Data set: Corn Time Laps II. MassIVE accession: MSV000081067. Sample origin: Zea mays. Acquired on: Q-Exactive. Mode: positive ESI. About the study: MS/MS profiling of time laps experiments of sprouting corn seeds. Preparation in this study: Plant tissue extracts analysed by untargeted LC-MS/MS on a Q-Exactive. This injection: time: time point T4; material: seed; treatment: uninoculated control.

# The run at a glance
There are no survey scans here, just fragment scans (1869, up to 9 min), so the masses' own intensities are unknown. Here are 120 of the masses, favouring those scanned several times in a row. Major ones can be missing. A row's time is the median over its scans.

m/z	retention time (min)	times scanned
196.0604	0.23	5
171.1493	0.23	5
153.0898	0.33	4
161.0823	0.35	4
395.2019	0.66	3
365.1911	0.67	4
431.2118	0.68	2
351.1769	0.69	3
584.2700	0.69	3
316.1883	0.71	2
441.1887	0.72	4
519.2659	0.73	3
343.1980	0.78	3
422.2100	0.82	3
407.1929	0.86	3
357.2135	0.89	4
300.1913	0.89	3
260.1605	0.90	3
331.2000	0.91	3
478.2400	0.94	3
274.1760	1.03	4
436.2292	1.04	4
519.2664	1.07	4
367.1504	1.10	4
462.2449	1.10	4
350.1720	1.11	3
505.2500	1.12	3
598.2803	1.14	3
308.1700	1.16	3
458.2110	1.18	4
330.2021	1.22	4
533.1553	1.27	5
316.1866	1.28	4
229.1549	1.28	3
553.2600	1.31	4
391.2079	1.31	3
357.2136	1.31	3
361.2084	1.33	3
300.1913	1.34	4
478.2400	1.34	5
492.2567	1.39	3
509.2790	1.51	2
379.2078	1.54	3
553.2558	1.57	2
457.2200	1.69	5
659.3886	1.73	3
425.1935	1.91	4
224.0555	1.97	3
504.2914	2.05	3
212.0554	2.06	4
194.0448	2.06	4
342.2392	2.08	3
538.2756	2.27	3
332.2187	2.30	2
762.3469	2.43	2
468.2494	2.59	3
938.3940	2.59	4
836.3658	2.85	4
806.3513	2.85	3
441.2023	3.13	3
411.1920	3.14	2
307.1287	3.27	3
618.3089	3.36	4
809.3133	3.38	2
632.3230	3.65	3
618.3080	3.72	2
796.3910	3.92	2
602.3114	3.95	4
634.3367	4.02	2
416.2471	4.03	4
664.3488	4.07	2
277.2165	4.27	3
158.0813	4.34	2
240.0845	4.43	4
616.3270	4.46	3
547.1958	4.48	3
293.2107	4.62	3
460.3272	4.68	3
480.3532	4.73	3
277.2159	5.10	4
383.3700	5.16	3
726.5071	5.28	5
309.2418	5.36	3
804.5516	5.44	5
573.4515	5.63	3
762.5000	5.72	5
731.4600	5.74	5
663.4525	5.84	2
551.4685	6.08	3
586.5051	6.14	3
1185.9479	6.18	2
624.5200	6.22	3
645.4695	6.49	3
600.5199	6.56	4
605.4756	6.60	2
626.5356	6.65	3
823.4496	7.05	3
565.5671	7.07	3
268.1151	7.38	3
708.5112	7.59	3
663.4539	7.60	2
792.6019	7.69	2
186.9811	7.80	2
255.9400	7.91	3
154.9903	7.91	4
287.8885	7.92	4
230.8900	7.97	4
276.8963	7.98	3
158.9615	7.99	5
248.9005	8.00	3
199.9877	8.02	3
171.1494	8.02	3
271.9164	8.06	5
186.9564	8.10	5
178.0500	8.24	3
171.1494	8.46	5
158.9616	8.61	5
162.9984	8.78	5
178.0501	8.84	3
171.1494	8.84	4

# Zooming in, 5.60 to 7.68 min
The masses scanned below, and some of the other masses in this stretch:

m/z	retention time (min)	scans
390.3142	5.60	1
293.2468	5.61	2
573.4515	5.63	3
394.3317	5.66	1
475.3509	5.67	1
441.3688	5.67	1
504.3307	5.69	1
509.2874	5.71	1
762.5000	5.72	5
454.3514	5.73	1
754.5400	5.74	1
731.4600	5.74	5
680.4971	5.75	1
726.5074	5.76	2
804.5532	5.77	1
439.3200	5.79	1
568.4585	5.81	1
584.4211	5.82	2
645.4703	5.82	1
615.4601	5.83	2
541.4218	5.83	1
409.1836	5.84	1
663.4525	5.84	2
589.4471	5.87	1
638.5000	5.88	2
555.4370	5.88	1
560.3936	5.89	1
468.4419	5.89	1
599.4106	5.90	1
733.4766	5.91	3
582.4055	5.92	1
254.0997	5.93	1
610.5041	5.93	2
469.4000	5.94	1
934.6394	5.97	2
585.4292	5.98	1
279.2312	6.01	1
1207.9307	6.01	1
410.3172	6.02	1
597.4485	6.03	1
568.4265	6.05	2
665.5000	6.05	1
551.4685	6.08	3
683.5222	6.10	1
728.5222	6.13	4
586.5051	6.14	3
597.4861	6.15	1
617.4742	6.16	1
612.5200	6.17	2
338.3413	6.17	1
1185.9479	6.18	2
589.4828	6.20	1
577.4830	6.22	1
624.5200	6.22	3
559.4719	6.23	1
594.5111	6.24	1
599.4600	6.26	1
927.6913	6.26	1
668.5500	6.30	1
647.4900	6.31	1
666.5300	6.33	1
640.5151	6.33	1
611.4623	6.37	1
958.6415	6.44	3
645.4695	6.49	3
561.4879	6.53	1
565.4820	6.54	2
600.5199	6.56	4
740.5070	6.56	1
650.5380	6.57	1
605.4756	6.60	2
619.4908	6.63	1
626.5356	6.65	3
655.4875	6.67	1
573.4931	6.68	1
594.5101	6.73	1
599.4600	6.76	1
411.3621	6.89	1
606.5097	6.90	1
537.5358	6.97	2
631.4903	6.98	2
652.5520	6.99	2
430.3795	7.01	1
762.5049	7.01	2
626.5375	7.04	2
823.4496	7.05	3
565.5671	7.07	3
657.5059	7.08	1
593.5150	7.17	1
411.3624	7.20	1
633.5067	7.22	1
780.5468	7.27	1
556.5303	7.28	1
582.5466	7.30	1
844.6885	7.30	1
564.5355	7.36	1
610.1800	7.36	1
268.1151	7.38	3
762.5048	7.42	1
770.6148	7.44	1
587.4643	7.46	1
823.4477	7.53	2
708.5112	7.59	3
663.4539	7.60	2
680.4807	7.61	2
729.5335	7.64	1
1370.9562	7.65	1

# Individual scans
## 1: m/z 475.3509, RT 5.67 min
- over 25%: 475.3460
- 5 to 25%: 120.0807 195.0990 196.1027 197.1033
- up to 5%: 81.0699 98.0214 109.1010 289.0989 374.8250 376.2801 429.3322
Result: Small ions: 120.0807 C8H10N+, 109.1010 C8H13+, 81.0699 C6H9+.

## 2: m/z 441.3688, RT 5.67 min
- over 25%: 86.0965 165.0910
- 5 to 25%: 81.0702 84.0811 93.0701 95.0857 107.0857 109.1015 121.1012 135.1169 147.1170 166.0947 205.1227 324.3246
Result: Likely formula C25H48N2O4 ([M+H]+, ion C25H49N2O4+). This ion alone may not settle the call. Estimated probability 0.92.
Fragment ions: 81.0702 = C6H9+; 84.0811 = C5H10N+; 86.0965 = C5H12N+; 93.0701 = C7H9+; 95.0857 = C7H11+; 107.0857 = C8H11+; 109.1015 = C8H13+; 121.1012 = C9H13+; 135.1169 = C10H15+; 147.1170 = C11H15+; 165.0910 = C10H13O2+; 205.1227 = C13H17O2+; 324.3246 = C21H42NO+ loss of C4H7NO3

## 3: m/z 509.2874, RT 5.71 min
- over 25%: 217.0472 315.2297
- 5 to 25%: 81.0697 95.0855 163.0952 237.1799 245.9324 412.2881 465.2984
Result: Small ions: 95.0855 C7H11+, 81.0697 C6H9+.

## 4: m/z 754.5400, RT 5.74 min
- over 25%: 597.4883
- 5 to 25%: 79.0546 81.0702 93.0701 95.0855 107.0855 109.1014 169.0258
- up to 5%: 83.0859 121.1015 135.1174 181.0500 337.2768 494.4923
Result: Likely the lipid PA 39:5 (C42H73O8P, [M+NH4]+). Estimated probability 0.81.
Fragment ions: 79.0546 = C6H7+; 81.0702 = C6H9+; 93.0701 = C7H9+; 95.0855 = C7H11+; 107.0855 = C8H11+; 109.1014 = C8H13+; 169.0258 = C4H10O5P+; 181.0500 = C9H9O4+

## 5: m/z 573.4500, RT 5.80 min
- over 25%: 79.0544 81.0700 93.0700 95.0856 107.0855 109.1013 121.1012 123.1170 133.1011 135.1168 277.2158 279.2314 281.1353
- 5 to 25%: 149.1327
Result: Tentative composition C36H61O5+. Estimated probability 0.55.
Fragment ions: 79.0544 = C6H7+; 81.0700 = C6H9+; 93.0700 = C7H9+; 95.0856 = C7H11+; 107.0855 = C8H11+; 109.1013 = C8H13+; 121.1012 = C9H13+; 123.1170 = C9H15+; 133.1011 = C10H13+; 135.1168 = C10H15+; 149.1327 = C11H17+; 277.2158 = C18H29O2+; 279.2314 = C18H31O2+

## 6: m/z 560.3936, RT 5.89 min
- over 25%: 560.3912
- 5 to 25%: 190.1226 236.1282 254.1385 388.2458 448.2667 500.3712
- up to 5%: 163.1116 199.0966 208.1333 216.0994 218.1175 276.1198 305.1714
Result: Tentative composition C31H55NNaO6+. This ion alone may not settle the call. Estimated probability 0.53.
Fragment ions: 163.1116 = C11H15O+; 190.1226 = C12H16NO+; 199.0966 = C10H15O4+; 208.1333 = C12H18NO2+; 216.0994 = C11H15NNaO2+; 218.1175 = C13H16NO2+; 236.1282 = C13H18NO3+; 254.1385 = C13H20NO4+; 276.1198 = C13H19NNaO4+; 305.1714 = C16H26NaO4+; 388.2458 = C21H35NNaO4+ loss of C10H20O2; 448.2667 = C23H39NNaO6+ loss of C8H16; 500.3712 = C29H51NNaO4+ loss of C2H4O2; 560.3912 = C31H55NNaO6+ precursor

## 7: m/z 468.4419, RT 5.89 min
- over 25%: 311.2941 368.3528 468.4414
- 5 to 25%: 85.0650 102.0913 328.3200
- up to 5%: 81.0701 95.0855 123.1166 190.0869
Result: Likely CCCCCCCCCCCCCCCCCC(=O)OCCN1C(C)(C)CC(O)CC1(C)C or a close isomer (C29H57NO3, [M+H]+). Estimated probability 0.71.
Fragment ions: 85.0650 = C5H9O+; 102.0913 = C5H12NO+; 123.1166 = C9H15+; 311.2941 = C20H39O2+ loss of C9H19NO; 328.3200 = C20H42NO2+ loss of C9H16O; 368.3528 = C23H46NO2+ loss of C6H12O; 468.4414 = C29H58NO3+ precursor

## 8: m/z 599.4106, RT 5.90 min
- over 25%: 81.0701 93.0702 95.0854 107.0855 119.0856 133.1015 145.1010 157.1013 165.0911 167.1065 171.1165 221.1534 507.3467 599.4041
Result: Ion formula C40H55O4+; adduct and structure open. Estimated probability 0.96.
Fragment ions: 81.0701 = C6H9+; 93.0702 = C7H9+; 95.0854 = C7H11+; 107.0855 = C8H11+; 119.0856 = C9H11+; 133.1015 = C10H13+; 145.1010 = C11H13+; 157.1013 = C12H13+; 165.0911 = C10H13O2+; 167.1065 = C10H15O2+; 171.1165 = C13H15+; 221.1534 = C14H21O2+; 507.3467 = C33H47O4+ loss of C7H8; 599.4041 = C40H55O4+ precursor

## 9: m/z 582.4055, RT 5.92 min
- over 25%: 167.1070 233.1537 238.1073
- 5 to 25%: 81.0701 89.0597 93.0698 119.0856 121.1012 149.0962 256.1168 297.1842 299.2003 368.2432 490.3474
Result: Small ions: 121.1012 C9H13+, 119.0856 C9H11+, 93.0698 C7H9+, 89.0597 C4H9O2+, 81.0701 C6H9+.

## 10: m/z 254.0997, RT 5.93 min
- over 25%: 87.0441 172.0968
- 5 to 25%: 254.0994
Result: Tentatively 2-[acetyl(2-acetyloxyethyl)amino]ethyl acetate, CC(=O)OCCN(CCOC(C)=O)C(C)=O (C10H17NO5, [M+Na]+). Estimated probability 0.65.
Candidates for C10H17NO5 [M+Na]+, with the chance of each: 2-[acetyl(2-acetyloxyethyl)amino]ethyl acetate, CC(=O)OCCN(CCOC(C)=O)C(C)=O (0.65); none of these (0.35)
Fragment ions: 87.0441 = C4H7O2+ loss of C6H10NNaO3; 172.0968 = C8H14NO3+ loss of C2H3NaO2; 254.0994 = C10H17NNaO5+ precursor

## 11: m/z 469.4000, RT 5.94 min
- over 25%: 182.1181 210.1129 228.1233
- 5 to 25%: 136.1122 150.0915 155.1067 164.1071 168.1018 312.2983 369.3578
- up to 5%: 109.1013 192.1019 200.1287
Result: Candidate ion formulas, none certain: C27H53N2O4+ 0.59. Top candidate: [M+H]+ of C27H52N2O4. If C27H53N2O4+: assigned product ions: 228.1233 C11H18NO4+, 210.1129 C11H16NO3+, 182.1181 C10H16NO2+, 168.1018 C9H14NO2+, 164.1071 C10H14NO+, 155.1067 C9H15O2+, 150.0915 C9H12NO+, 136.1122 C9H14N+.

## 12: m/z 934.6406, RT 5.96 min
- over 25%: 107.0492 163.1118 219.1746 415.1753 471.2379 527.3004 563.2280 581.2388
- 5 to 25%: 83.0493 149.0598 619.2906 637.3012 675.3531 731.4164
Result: Likely CC(C)(C)c1cc(CCC(=O)OCC(CO)(COC(=O)CCc2cc(C(C)(C)C)c(O)c(C(C)(C)C)c2)COC(=O)CCc2cc(C(C)(C)C)c(O)c(C(C)(C)C)c2)cc(C(C)(C)C)c1O (C56H84O10, [M+NH4]+). Estimated probability 0.75.
Candidates for C56H84O10 [M+NH4]+, with the chance of each: CC(C)(C)c1cc(CCC(=O)OCC(CO)(COC(=O)CCc2cc(C(C)(C)C)c(O)c(C(C)(C)C)c2)COC(=O)CCc2cc(C(C)(C)C)c(O)c(C(C)(C)C)c2)cc(C(C)(C)C)c1O (0.75); none of these (0.25)
Fragment ions: 83.0493 = C5H7O+; 107.0492 = C7H7O+ hydroxybenzyl; 149.0598 = C9H9O2+; 163.1118 = C11H15O+; 219.1746 = C15H23O+ (piece *Cc1cc(C(C)(C)C)c(O)c(C(C)(C)C)c1); 415.1753 = C23H27O7+; 471.2379 = C27H35O7+; 527.3004 = C31H43O7+; 581.2388 = C32H37O10+; 637.3012 = C36H45O10+

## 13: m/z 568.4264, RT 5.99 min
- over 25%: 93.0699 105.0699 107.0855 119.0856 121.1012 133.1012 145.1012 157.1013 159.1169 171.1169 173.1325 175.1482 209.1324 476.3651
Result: Candidate ion formulas, none certain: C38H54N3O+ 0.08. Small ions: 173.1325 C13H17+, 171.1169 C13H15+, 159.1169 C12H15+, 157.1013 C12H13+, 145.1012 C11H13+, 133.1012 C10H13+, 121.1012 C9H13+, 119.0856 C9H11+, 107.0855 C8H11+, 105.0699 C8H9+, 93.0699 C7H9+.

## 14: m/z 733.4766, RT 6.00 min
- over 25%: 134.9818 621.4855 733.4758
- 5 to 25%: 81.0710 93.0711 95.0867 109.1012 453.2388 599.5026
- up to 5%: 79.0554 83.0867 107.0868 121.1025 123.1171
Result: Tentatively CCCCCC=CCC=CCCCCCCCC(=O)OCC(COP(=O)(O)OC)OC(=O)CCCCCCCC=CCC=CCCCCC or a related isomer (C40H71O8P, [M+Na]+). Estimated probability 0.62. Likely class: Glycerophospholipids.
Fragment ions: 109.1012 = C8H13+; 134.9818 = CH5NaO4P+; 733.4758 = C40H71NaO8P+ precursor

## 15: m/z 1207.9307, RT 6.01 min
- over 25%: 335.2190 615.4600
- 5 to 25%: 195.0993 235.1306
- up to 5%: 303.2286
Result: Tentative composition C72H128NaO12+. This ion alone may not settle the call. Some main peaks are unassigned, so the spectrum may be mixed.

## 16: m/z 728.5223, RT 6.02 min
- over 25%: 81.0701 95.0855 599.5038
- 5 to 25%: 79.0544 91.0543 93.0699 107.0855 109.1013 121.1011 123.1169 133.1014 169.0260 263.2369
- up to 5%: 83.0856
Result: Likely CCCCCC=CCC=CCCCCCCCC(=O)OCC(COP(=O)(O)OC)OC(=O)CCCCCCCC=CCC=CCCCCC or a close isomer (C40H71O8P, [M+NH4]+). Estimated probability 0.74.
Fragment ions: 79.0544 = C6H7+; 81.0701 = C6H9+; 83.0856 = C6H11+; 91.0543 = C7H7+; 93.0699 = C7H9+; 95.0855 = C7H11+; 107.0855 = C8H11+; 109.1013 = C8H13+; 121.1011 = C9H13+; 123.1169 = C9H15+; 133.1014 = C10H13+; 169.0260 = C4H10O5P+; 263.2369 = C18H31O+; 599.5038 = C39H67O4+

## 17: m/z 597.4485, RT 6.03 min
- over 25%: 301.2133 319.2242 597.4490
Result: Tentative composition C36H62NaO5+. A better scan would help confirm this. Estimated probability 0.70.
Fragment ions: 301.2133 = C18H30NaO2+; 319.2242 = C18H32NaO3+; 597.4490 = C36H62NaO5+ precursor

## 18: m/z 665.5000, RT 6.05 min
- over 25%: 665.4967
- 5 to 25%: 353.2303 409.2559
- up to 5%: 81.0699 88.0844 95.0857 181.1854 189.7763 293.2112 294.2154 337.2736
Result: Tentative composition C37H70NaO8+. A better scan would help confirm this. Estimated probability 0.70.
Fragment ions: 81.0699 = C6H9+; 293.2112 = C18H29O3+; 353.2303 = C18H34NaO5+; 409.2559 = C21H38NaO6+; 665.4967 = C37H70NaO8+ precursor

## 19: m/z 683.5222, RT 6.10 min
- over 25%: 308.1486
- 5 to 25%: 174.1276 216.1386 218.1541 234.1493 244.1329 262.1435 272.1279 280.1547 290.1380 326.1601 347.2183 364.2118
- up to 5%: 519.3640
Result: Tentative composition C38H71N2O8+. Estimated probability 0.58.
Fragment ions: 174.1276 = C12H16N+; 216.1386 = C14H18NO+; 218.1541 = C14H20NO+; 234.1493 = C14H20NO2+; 244.1329 = C15H18NO2+; 262.1435 = C15H20NO3+; 272.1279 = C16H18NO3+; 280.1547 = C15H22NO4+; 290.1380 = C16H20NO4+; 308.1486 = C16H22NO5+; 326.1601 = C16H24NO6+; 347.2183 = C16H31N2O6+; 364.2118 = C20H30NO5+

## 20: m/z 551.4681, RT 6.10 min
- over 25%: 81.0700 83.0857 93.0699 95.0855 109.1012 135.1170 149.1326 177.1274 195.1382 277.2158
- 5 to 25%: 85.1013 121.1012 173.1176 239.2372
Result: Tentative composition C34H63O5+. Estimated probability 0.68.
Fragment ions: 81.0700 = C6H9+; 83.0857 = C6H11+; 85.1013 = C6H13+; 93.0699 = C7H9+; 95.0855 = C7H11+; 109.1012 = C8H13+; 121.1012 = C9H13+; 135.1170 = C10H15+; 149.1326 = C11H17+; 173.1176 = C9H17O3+; 177.1274 = C12H17O+; 195.1382 = C12H19O2+; 239.2372 = C16H31O+; 277.2158 = C18H29O2+

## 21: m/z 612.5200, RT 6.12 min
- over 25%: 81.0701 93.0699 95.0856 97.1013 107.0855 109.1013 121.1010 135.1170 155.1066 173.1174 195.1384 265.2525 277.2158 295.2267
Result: Tentative composition C36H70NO6+. Estimated probability 0.65.
Fragment ions: 81.0701 = C6H9+; 93.0699 = C7H9+; 95.0856 = C7H11+; 97.1013 = C7H13+; 107.0855 = C8H11+; 109.1013 = C8H13+; 121.1010 = C9H13+; 135.1170 = C10H15+; 155.1066 = C9H15O2+; 173.1174 = C9H17O3+; 195.1384 = C12H19O2+; 265.2525 = C18H33O+; 277.2158 = C18H29O2+; 295.2267 = C18H31O3+

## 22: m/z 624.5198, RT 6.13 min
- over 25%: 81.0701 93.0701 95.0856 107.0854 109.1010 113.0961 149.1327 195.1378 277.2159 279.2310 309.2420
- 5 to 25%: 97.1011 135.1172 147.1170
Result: Likely formula C37H66O6 ([M+NH4]+, ion C37H70NO6+). Estimated probability 0.80.
Fragment ions: 81.0701 = C6H9+; 93.0701 = C7H9+; 95.0856 = C7H11+; 97.1011 = C7H13+; 107.0854 = C8H11+; 109.1010 = C8H13+; 113.0961 = C7H13O+; 135.1172 = C10H15+; 147.1170 = C11H15+; 149.1327 = C11H17+; 195.1378 = C12H19O2+; 277.2159 = C18H29O2+; 279.2310 = C18H31O2+; 309.2420 = C19H33O3+

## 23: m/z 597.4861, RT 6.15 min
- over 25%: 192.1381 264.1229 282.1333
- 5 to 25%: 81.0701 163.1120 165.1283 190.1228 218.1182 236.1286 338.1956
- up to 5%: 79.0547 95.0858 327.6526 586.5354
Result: Small ions: 165.1283 C11H17O+, 81.0701 C6H9+.

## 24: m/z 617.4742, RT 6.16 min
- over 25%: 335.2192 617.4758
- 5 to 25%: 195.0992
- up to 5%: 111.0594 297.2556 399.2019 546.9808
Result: Tentative composition C36H66NaO6+. A better scan would help confirm this. Estimated probability 0.83.
Candidates for C36H66O6 [M+Na]+, with the chance of each: CCCCCCCCC=CCCCCCCCC(=O)OC1CC(=O)OC(CCCCC(C)CC(C)(O)CCC(C)O)C1 (in silico) (0.05); none of these (0.95)
Fragment ions: 195.0992 = C9H16NaO3+; 335.2192 = C18H32NaO4+; 617.4758 = C36H66NaO6+ precursor

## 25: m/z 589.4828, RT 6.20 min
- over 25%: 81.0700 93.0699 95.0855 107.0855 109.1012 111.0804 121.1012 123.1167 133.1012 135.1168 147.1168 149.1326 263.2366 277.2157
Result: Elutes with scan 22, and together they fit one molecule, C37H66O6, as [M+NH4]+ there and [M+H-H2O]+ here. From this scan alone: Candidate ion formulas, none certain: C37H65O5+ 0.84. If C37H65O5+: fragment formulas: 277.2157 C18H29O2+, 263.2366 C18H31O+, 149.1326 C11H17+, 147.1168 C11H15+, 135.1168 C10H15+, 133.1012 C10H13+, 123.1167 C9H15+, 121.1012 C9H13+, 111.0804 C7H11O+, 109.1012 C8H13+, 107.0855 C8H11+, 95.0855 C7H11+, 93.0699 C7H9+, 81.0700 C6H9+.

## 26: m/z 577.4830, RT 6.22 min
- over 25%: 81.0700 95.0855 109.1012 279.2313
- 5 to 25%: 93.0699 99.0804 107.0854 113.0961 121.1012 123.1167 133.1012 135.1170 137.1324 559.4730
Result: Tentative composition C36H65O5+. Estimated probability 0.90.
Fragment ions: 81.0700 = C6H9+; 93.0699 = C7H9+; 95.0855 = C7H11+; 99.0804 = C6H11O+; 107.0854 = C8H11+; 109.1012 = C8H13+; 113.0961 = C7H13O+; 121.1012 = C9H13+; 123.1167 = C9H15+; 133.1012 = C10H13+; 135.1170 = C10H15+; 137.1324 = C10H17+; 279.2313 = C18H31O2+; 559.4730 = C36H63O4+ loss of H2O

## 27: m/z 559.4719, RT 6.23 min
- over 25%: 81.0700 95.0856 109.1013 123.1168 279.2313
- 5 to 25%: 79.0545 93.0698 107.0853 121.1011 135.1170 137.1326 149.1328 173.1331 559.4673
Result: Tentative composition C36H63O4+. Estimated probability 0.82.
Fragment ions: 79.0545 = C6H7+; 81.0700 = C6H9+; 93.0698 = C7H9+; 95.0856 = C7H11+; 107.0853 = C8H11+; 109.1013 = C8H13+; 121.1011 = C9H13+; 123.1168 = C9H15+; 135.1170 = C10H15+; 137.1326 = C10H17+; 149.1328 = C11H17+; 173.1331 = C13H17+; 279.2313 = C18H31O2+; 559.4673 = C36H63O4+ precursor

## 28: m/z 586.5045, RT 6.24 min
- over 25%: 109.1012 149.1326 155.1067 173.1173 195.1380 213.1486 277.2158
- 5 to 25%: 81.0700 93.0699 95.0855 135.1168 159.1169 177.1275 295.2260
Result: Likely formula C34H64O6 ([M+NH4]+, ion C34H68NO6+). A better scan would help confirm this. Estimated probability 0.82.
Fragment ions: 81.0700 = C6H9+; 93.0699 = C7H9+; 95.0855 = C7H11+; 109.1012 = C8H13+; 135.1168 = C10H15+; 149.1326 = C11H17+; 155.1067 = C9H15O2+; 159.1169 = C12H15+; 173.1173 = C9H17O3+; 177.1275 = C12H17O+; 195.1380 = C12H19O2+; 213.1486 = C12H21O3+; 277.2158 = C18H29O2+; 295.2260 = C18H31O3+

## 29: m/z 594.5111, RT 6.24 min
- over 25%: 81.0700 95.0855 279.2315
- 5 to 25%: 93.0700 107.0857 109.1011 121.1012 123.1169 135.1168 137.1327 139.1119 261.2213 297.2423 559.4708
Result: Tentative composition C36H68NO5+. Estimated probability 0.51.
Fragment ions: 81.0700 = C6H9+; 93.0700 = C7H9+; 95.0855 = C7H11+; 107.0857 = C8H11+; 109.1011 = C8H13+; 121.1012 = C9H13+; 123.1169 = C9H15+; 135.1168 = C10H15+; 137.1327 = C10H17+; 139.1119 = C9H15O+; 261.2213 = C18H29O+; 279.2315 = C18H31O2+; 297.2423 = C18H33O3+; 559.4708 = C36H63O4+ loss of H2O + NH3

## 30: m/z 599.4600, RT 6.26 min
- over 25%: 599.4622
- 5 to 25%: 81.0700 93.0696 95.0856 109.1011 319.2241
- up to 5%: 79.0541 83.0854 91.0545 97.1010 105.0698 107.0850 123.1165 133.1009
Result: Small ions: 133.1009 C10H13+, 123.1165 C9H15+, 109.1011 C8H13+, 107.0850 C8H11+, 105.0698 C8H9+, 97.1010 C7H13+, 95.0856 C7H11+, 93.0696 C7H9+, 91.0545 C7H7+, 83.0854 C6H11+, 81.0700 C6H9+, 79.0541 C6H7+.

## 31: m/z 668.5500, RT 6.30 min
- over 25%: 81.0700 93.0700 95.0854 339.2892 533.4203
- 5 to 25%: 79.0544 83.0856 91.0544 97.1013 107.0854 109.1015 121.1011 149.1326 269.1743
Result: Tentative composition C39H74NO7+. Estimated probability 0.85.
Fragment ions: 79.0544 = C6H7+; 81.0700 = C6H9+; 83.0856 = C6H11+; 91.0544 = C7H7+; 93.0700 = C7H9+; 95.0854 = C7H11+; 97.1013 = C7H13+; 107.0854 = C8H11+; 109.1015 = C8H13+; 121.1011 = C9H13+; 149.1326 = C11H17+; 269.1743 = C15H25O4+; 339.2892 = C21H39O3+

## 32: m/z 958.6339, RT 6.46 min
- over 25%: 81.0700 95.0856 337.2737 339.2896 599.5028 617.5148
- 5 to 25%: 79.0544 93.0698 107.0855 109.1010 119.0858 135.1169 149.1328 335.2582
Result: Small ions: 149.1328 C11H17+, 135.1169 C10H15+, 119.0858 C9H11+, 109.1010 C8H13+, 107.0855 C8H11+, 95.0856 C7H11+, 93.0698 C7H9+, 81.0700 C6H9+, 79.0544 C6H7+.

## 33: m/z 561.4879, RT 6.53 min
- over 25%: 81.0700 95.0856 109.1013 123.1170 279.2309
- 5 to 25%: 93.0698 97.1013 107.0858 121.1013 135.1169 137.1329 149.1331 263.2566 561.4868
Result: Ion formula C36H65O4+; adduct and structure open. Estimated probability 1.00.
Fragment ions: 81.0700 = C6H9+; 93.0698 = C7H9+; 95.0856 = C7H11+; 97.1013 = C7H13+; 107.0858 = C8H11+; 109.1013 = C8H13+; 121.1013 = C9H13+; 123.1170 = C9H15+; 135.1169 = C10H15+; 137.1329 = C10H17+; 149.1331 = C11H17+; 279.2309 = C18H31O2+; 561.4868 = C36H65O4+ precursor

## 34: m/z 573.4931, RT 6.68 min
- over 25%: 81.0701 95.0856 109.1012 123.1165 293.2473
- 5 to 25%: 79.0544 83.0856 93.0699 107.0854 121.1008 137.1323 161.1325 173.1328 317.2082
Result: Small ions: 173.1328 C13H17+, 161.1325 C12H17+, 137.1323 C10H17+, 123.1165 C9H15+, 121.1008 C9H13+, 109.1012 C8H13+, 107.0854 C8H11+, 95.0856 C7H11+, 93.0699 C7H9+, 83.0856 C6H11+, 81.0701 C6H9+, 79.0544 C6H7+.

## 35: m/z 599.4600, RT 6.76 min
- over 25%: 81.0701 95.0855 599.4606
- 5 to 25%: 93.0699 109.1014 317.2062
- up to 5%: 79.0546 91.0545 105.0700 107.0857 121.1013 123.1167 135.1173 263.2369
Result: Small ions: 135.1173 C10H15+, 123.1167 C9H15+, 121.1013 C9H13+, 109.1014 C8H13+, 107.0857 C8H11+, 105.0700 C8H9+, 95.0855 C7H11+, 93.0699 C7H9+, 91.0545 C7H7+, 81.0701 C6H9+, 79.0546 C6H7+.

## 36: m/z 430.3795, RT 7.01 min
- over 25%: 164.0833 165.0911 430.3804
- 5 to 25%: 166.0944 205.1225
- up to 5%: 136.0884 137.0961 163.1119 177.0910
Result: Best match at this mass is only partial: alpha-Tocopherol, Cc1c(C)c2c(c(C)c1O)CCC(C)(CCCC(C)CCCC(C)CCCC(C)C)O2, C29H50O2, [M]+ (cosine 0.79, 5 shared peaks).

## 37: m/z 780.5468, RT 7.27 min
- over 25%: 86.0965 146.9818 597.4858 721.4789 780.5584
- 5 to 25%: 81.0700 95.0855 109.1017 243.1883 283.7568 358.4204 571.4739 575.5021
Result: Likely formula C42H80NO8P ([M+Na]+, ion C42H80NNaO8P+). Estimated probability 0.98.
Fragment ions: 81.0700 = C6H9+; 86.0965 = C5H12N+; 95.0855 = C7H11+; 109.1017 = C8H13+; 146.9818 = C2H5NaO4P+; 571.4739 = C37H63O4+; 721.4789 = C39H71NaO8P+ loss of C3H9N; 780.5584 = C42H80NNaO8P+ precursor

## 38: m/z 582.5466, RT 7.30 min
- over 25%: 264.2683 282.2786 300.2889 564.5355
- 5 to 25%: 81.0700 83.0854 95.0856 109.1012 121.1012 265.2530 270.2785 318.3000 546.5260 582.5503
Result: A weak lead: Cer 36:1;O3, C36H71NO4, [M+H]+. Estimated probability 0.55.
Fragment ions: 81.0700 = C6H9+; 83.0854 = C6H11+; 95.0856 = C7H11+; 109.1012 = C8H13+; 121.1012 = C9H13+; 264.2683 = C18H34N+; 265.2530 = C18H33O+; 270.2785 = C17H36NO+; 282.2786 = C18H36NO+; 300.2889 = C18H38NO2+; 318.3000 = C18H40NO3+; 546.5260 = C36H68NO2+ loss of 2 H2O; 564.5355 = C36H70NO3+ loss of H2O; 582.5503 = C36H72NO4+ precursor

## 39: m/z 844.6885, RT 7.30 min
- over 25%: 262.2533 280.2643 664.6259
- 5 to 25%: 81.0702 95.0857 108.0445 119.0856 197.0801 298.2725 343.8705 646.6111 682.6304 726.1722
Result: Likely formula C48H93NO10 ([M+H]+, ion C48H94NO10+). Estimated probability 0.98.
Fragment ions: 81.0702 = C6H9+; 95.0857 = C7H11+; 108.0445 = C6H6NO+; 119.0856 = C9H11+; 197.0801 = C10H13O4+; 262.2533 = C18H32N+; 280.2643 = C18H34NO+; 298.2725 = C18H36NO2+; 646.6111 = C42H80NO3+ loss of C6H14O7; 664.6259 = C42H82NO4+ loss of C6H12O6; 682.6304 = C46H82O3+•

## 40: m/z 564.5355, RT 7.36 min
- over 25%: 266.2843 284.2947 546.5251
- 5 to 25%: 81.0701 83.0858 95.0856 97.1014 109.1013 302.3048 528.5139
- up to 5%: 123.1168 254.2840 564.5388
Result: Appears at about the same time as scan 38, and the two masses fit one molecule, C36H71NO4, as [M+H]+ there and [M+H-H2O]+ here. The ion is then C36H70NO3+.
Fragment ions: 81.0701 = C6H9+; 83.0858 = C6H11+; 95.0856 = C7H11+; 97.1014 = C7H13+; 109.1013 = C8H13+; 266.2843 = C18H36N+; 284.2947 = C18H38NO+; 302.3048 = C18H40NO2+; 528.5139 = C36H66NO+ loss of 2 H2O; 546.5251 = C36H68NO2+ loss of H2O; 564.5388 = C36H70NO3+ precursor

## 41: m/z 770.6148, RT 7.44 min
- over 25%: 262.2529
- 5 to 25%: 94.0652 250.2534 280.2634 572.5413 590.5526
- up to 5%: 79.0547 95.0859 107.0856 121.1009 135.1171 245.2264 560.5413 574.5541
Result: [M+H]+ of HexCer 38:2;O3, C44H83NO9. Estimated probability 0.95.
Fragment ions: 94.0652 = C6H8N+; 121.1009 = C9H13+; 250.2534 = C17H32N+; 262.2529 = C18H32N+; 280.2634 = C18H34NO+; 572.5413 = C38H70NO2+ loss of C6H14O7; 590.5526 = C38H72NO3+ loss of C6H12O6

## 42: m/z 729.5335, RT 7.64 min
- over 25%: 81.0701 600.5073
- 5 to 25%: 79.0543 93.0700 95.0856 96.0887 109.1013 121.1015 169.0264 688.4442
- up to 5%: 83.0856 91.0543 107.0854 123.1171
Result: Small ions: 121.1015 C9H13+, 109.1013 C8H13+, 95.0856 C7H11+, 93.0700 C7H9+, 81.0701 C6H9+, 79.0543 C6H7+.

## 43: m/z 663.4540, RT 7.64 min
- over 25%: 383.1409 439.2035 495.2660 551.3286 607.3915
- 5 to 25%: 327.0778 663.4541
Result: C42H63O4P, seen as [M+H]+. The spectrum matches Tris(2,4-di-tert-butylphenyl)phosphate, CC(C)(C)c1ccc(OP(=O)(Oc2ccc(C(C)(C)C)cc2C(C)(C)C)Oc2ccc(C(C)(C)C)cc2C(C)(C)C)c(C(C)(C)C)c1 (MSI level 2).
Fragment ions: 383.1409 = C22H24O4P+; 439.2035 = C26H32O4P+; 495.2660 = C30H40O4P+ loss of C12H24; 551.3286 = C34H48O4P+ loss of C8H16; 607.3915 = C38H56O4P+ loss of C4H8; 663.4541 = C42H64O4P+ precursor

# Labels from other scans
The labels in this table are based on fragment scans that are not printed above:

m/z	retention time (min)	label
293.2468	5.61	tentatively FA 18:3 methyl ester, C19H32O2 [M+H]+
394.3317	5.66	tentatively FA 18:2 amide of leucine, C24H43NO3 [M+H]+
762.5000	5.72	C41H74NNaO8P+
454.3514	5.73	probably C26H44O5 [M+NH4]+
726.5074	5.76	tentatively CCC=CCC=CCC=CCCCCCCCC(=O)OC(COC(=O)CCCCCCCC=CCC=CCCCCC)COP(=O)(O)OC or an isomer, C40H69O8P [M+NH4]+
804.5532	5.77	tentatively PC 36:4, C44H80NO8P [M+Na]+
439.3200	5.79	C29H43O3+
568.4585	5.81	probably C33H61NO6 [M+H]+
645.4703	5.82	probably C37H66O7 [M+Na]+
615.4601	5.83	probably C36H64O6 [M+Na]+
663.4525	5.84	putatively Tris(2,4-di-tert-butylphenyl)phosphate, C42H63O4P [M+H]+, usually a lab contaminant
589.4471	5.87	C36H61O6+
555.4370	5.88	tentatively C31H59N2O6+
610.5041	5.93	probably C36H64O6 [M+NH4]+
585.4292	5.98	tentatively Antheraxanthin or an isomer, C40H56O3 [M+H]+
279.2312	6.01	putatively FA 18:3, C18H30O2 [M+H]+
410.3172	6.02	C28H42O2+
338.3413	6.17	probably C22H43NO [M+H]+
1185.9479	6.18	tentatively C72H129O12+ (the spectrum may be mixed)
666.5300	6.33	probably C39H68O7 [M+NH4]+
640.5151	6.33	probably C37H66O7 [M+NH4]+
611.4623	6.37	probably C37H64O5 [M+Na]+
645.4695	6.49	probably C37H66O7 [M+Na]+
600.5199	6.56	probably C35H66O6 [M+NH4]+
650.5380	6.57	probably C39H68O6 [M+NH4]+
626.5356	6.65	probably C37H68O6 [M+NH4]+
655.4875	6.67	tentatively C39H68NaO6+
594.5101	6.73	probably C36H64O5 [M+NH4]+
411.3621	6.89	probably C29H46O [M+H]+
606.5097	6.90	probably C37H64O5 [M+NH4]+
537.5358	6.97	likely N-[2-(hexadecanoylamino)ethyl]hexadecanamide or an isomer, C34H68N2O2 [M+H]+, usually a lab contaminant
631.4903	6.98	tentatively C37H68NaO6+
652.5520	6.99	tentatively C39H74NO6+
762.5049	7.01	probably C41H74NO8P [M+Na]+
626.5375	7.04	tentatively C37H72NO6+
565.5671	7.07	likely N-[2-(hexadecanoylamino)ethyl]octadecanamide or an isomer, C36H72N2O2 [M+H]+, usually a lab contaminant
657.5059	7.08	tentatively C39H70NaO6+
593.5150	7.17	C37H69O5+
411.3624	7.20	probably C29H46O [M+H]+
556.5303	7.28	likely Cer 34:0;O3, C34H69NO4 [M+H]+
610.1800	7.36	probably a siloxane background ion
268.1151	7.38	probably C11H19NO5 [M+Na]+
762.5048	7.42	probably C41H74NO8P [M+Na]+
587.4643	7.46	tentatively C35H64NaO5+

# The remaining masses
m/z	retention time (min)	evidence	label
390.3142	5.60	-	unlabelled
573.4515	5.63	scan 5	tentatively C36H61O5+
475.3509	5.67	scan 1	unlabelled
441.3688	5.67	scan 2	probably C25H48N2O4 [M+H]+
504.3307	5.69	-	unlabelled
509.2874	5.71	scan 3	unlabelled
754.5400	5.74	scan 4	likely PA 39:5, C42H73O8P [M+NH4]+
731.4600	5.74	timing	probably [M+Na]+ of the molecule that gives 726.5074 (C40H69O8P)
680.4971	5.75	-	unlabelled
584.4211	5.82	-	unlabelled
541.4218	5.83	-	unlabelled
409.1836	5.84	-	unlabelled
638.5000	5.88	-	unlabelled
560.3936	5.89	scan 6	tentatively C31H55NNaO6+
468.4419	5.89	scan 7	likely CCCCCCCCCCCCCCCCCC(=O)OCCN1C(C)(C)CC(O)CC1(C)C or an isomer, C29H57NO3 [M+H]+, usually a lab contaminant
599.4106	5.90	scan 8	C40H55O4+
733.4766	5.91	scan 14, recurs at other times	tentatively CCCCCC=CCC=CCCCCCCCC(=O)OCC(COP(=O)(O)OC)OC(=O)CCCCCCCC=CCC=CCCCCC or an isomer, C40H71O8P [M+Na]+ (perhaps background, or a peak's tail)
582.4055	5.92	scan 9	unlabelled
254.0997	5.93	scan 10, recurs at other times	tentatively 2-[acetyl(2-acetyloxyethyl)amino]ethyl acetate, C10H17NO5 [M+Na]+, usually a lab contaminant (perhaps background, or a peak's tail)
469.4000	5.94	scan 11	unlabelled
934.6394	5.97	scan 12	likely CC(C)(C)c1cc(CCC(=O)OCC(CO)(COC(=O)CCc2cc(C(C)(C)C)c(O)c(C(C)(C)C)c2)COC(=O)CCc2cc(C(C)(C)C)c(O)c(C(C)(C)C)c2)cc(C(C)(C)C)c1O, C56H84O10 [M+NH4]+, usually a lab contaminant
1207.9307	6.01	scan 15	tentatively C72H128NaO12+ (the spectrum may be mixed)
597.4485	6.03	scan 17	tentatively C36H62NaO5+
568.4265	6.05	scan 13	unlabelled
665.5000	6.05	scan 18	tentatively C37H70NaO8+
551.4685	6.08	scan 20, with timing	probably [M+H-H2O]+ of the molecule that gives 586.5051 (C34H64O6)
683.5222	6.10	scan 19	tentatively C38H71N2O8+
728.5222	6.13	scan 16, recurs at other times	likely CCCCCC=CCC=CCCCCCCCC(=O)OCC(COP(=O)(O)OC)OC(=O)CCCCCCCC=CCC=CCCCCC or an isomer, C40H71O8P [M+NH4]+ (perhaps background, or a peak's tail)
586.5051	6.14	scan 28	probably C34H64O6 [M+NH4]+
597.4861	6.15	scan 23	unlabelled
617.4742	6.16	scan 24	tentatively C36H66NaO6+
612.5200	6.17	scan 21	tentatively C36H70NO6+
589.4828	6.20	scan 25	unlabelled
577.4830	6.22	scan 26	tentatively C36H65O5+
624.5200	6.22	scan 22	probably C37H66O6 [M+NH4]+
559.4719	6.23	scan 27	tentatively C36H63O4+
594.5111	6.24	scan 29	tentatively C36H68NO5+
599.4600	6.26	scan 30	unlabelled
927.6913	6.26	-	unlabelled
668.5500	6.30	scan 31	tentatively C39H74NO7+
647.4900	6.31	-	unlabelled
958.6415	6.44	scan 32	unlabelled
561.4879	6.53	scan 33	C36H65O4+
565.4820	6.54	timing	probably [M+H-H2O]+ of the molecule that gives 600.5199 (C35H66O6)
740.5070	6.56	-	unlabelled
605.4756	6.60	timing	probably [M+Na]+ of the molecule that gives 600.5199 (C35H66O6)
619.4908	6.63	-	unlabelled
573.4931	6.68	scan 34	unlabelled
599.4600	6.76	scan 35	unlabelled
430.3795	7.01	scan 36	unlabelled
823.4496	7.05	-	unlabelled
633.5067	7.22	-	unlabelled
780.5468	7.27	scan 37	probably C42H80NO8P [M+Na]+
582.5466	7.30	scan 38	tentatively Cer 36:1;O3, C36H71NO4 [M+H]+
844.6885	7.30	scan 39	probably C48H93NO10 [M+H]+
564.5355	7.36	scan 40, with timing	probably [M+H-H2O]+ of the molecule that gives 582.5466 (tentatively Cer 36:1;O3)
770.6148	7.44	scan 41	HexCer 38:2;O3, C44H83NO9 [M+H]+
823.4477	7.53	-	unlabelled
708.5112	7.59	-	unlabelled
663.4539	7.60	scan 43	putatively Tris(2,4-di-tert-butylphenyl)phosphate, C42H63O4P [M+H]+, usually a lab contaminant
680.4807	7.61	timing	probably [M+NH4]+ of the molecule that gives 663.4539 (putatively Tris(2,4-di-tert-butylphenyl)phosphate), usually a lab contaminant
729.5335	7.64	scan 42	unlabelled
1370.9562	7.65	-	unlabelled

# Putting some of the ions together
- At 5.76 min, 2 masses probably come from one molecule, tentatively CCC=CCC=CCC=CCCCCCCCC(=O)OC(COC(=O)CCCCCCCC=CCC=CCCCCC)COP(=O)(O)OC or an isomer (C40H69O8P): 726.5074 [M+NH4]+ and 731.4600 [M+Na]+.
- At 6.14 min, 2 masses probably come from one molecule, C34H64O6: 586.5051 [M+NH4]+ and 551.4685 [M+H-H2O]+.
- At 6.56 min, 3 masses probably come from one molecule, C35H66O6: 600.5199 [M+NH4]+, 605.4756 [M+Na]+ and 565.4820 [M+H-H2O]+.
- At 7.30 min, 2 masses probably come from one molecule, tentatively Cer 36:1;O3 (C36H71NO4): 582.5466 [M+H]+ and 564.5355 [M+H-H2O]+.
- At 7.60 min, 2 masses probably come from one molecule, putatively Tris(2,4-di-tert-butylphenyl)phosphate (C42H63O4P), usually a lab contaminant: 663.4539 [M+H]+ and 680.4807 [M+NH4]+.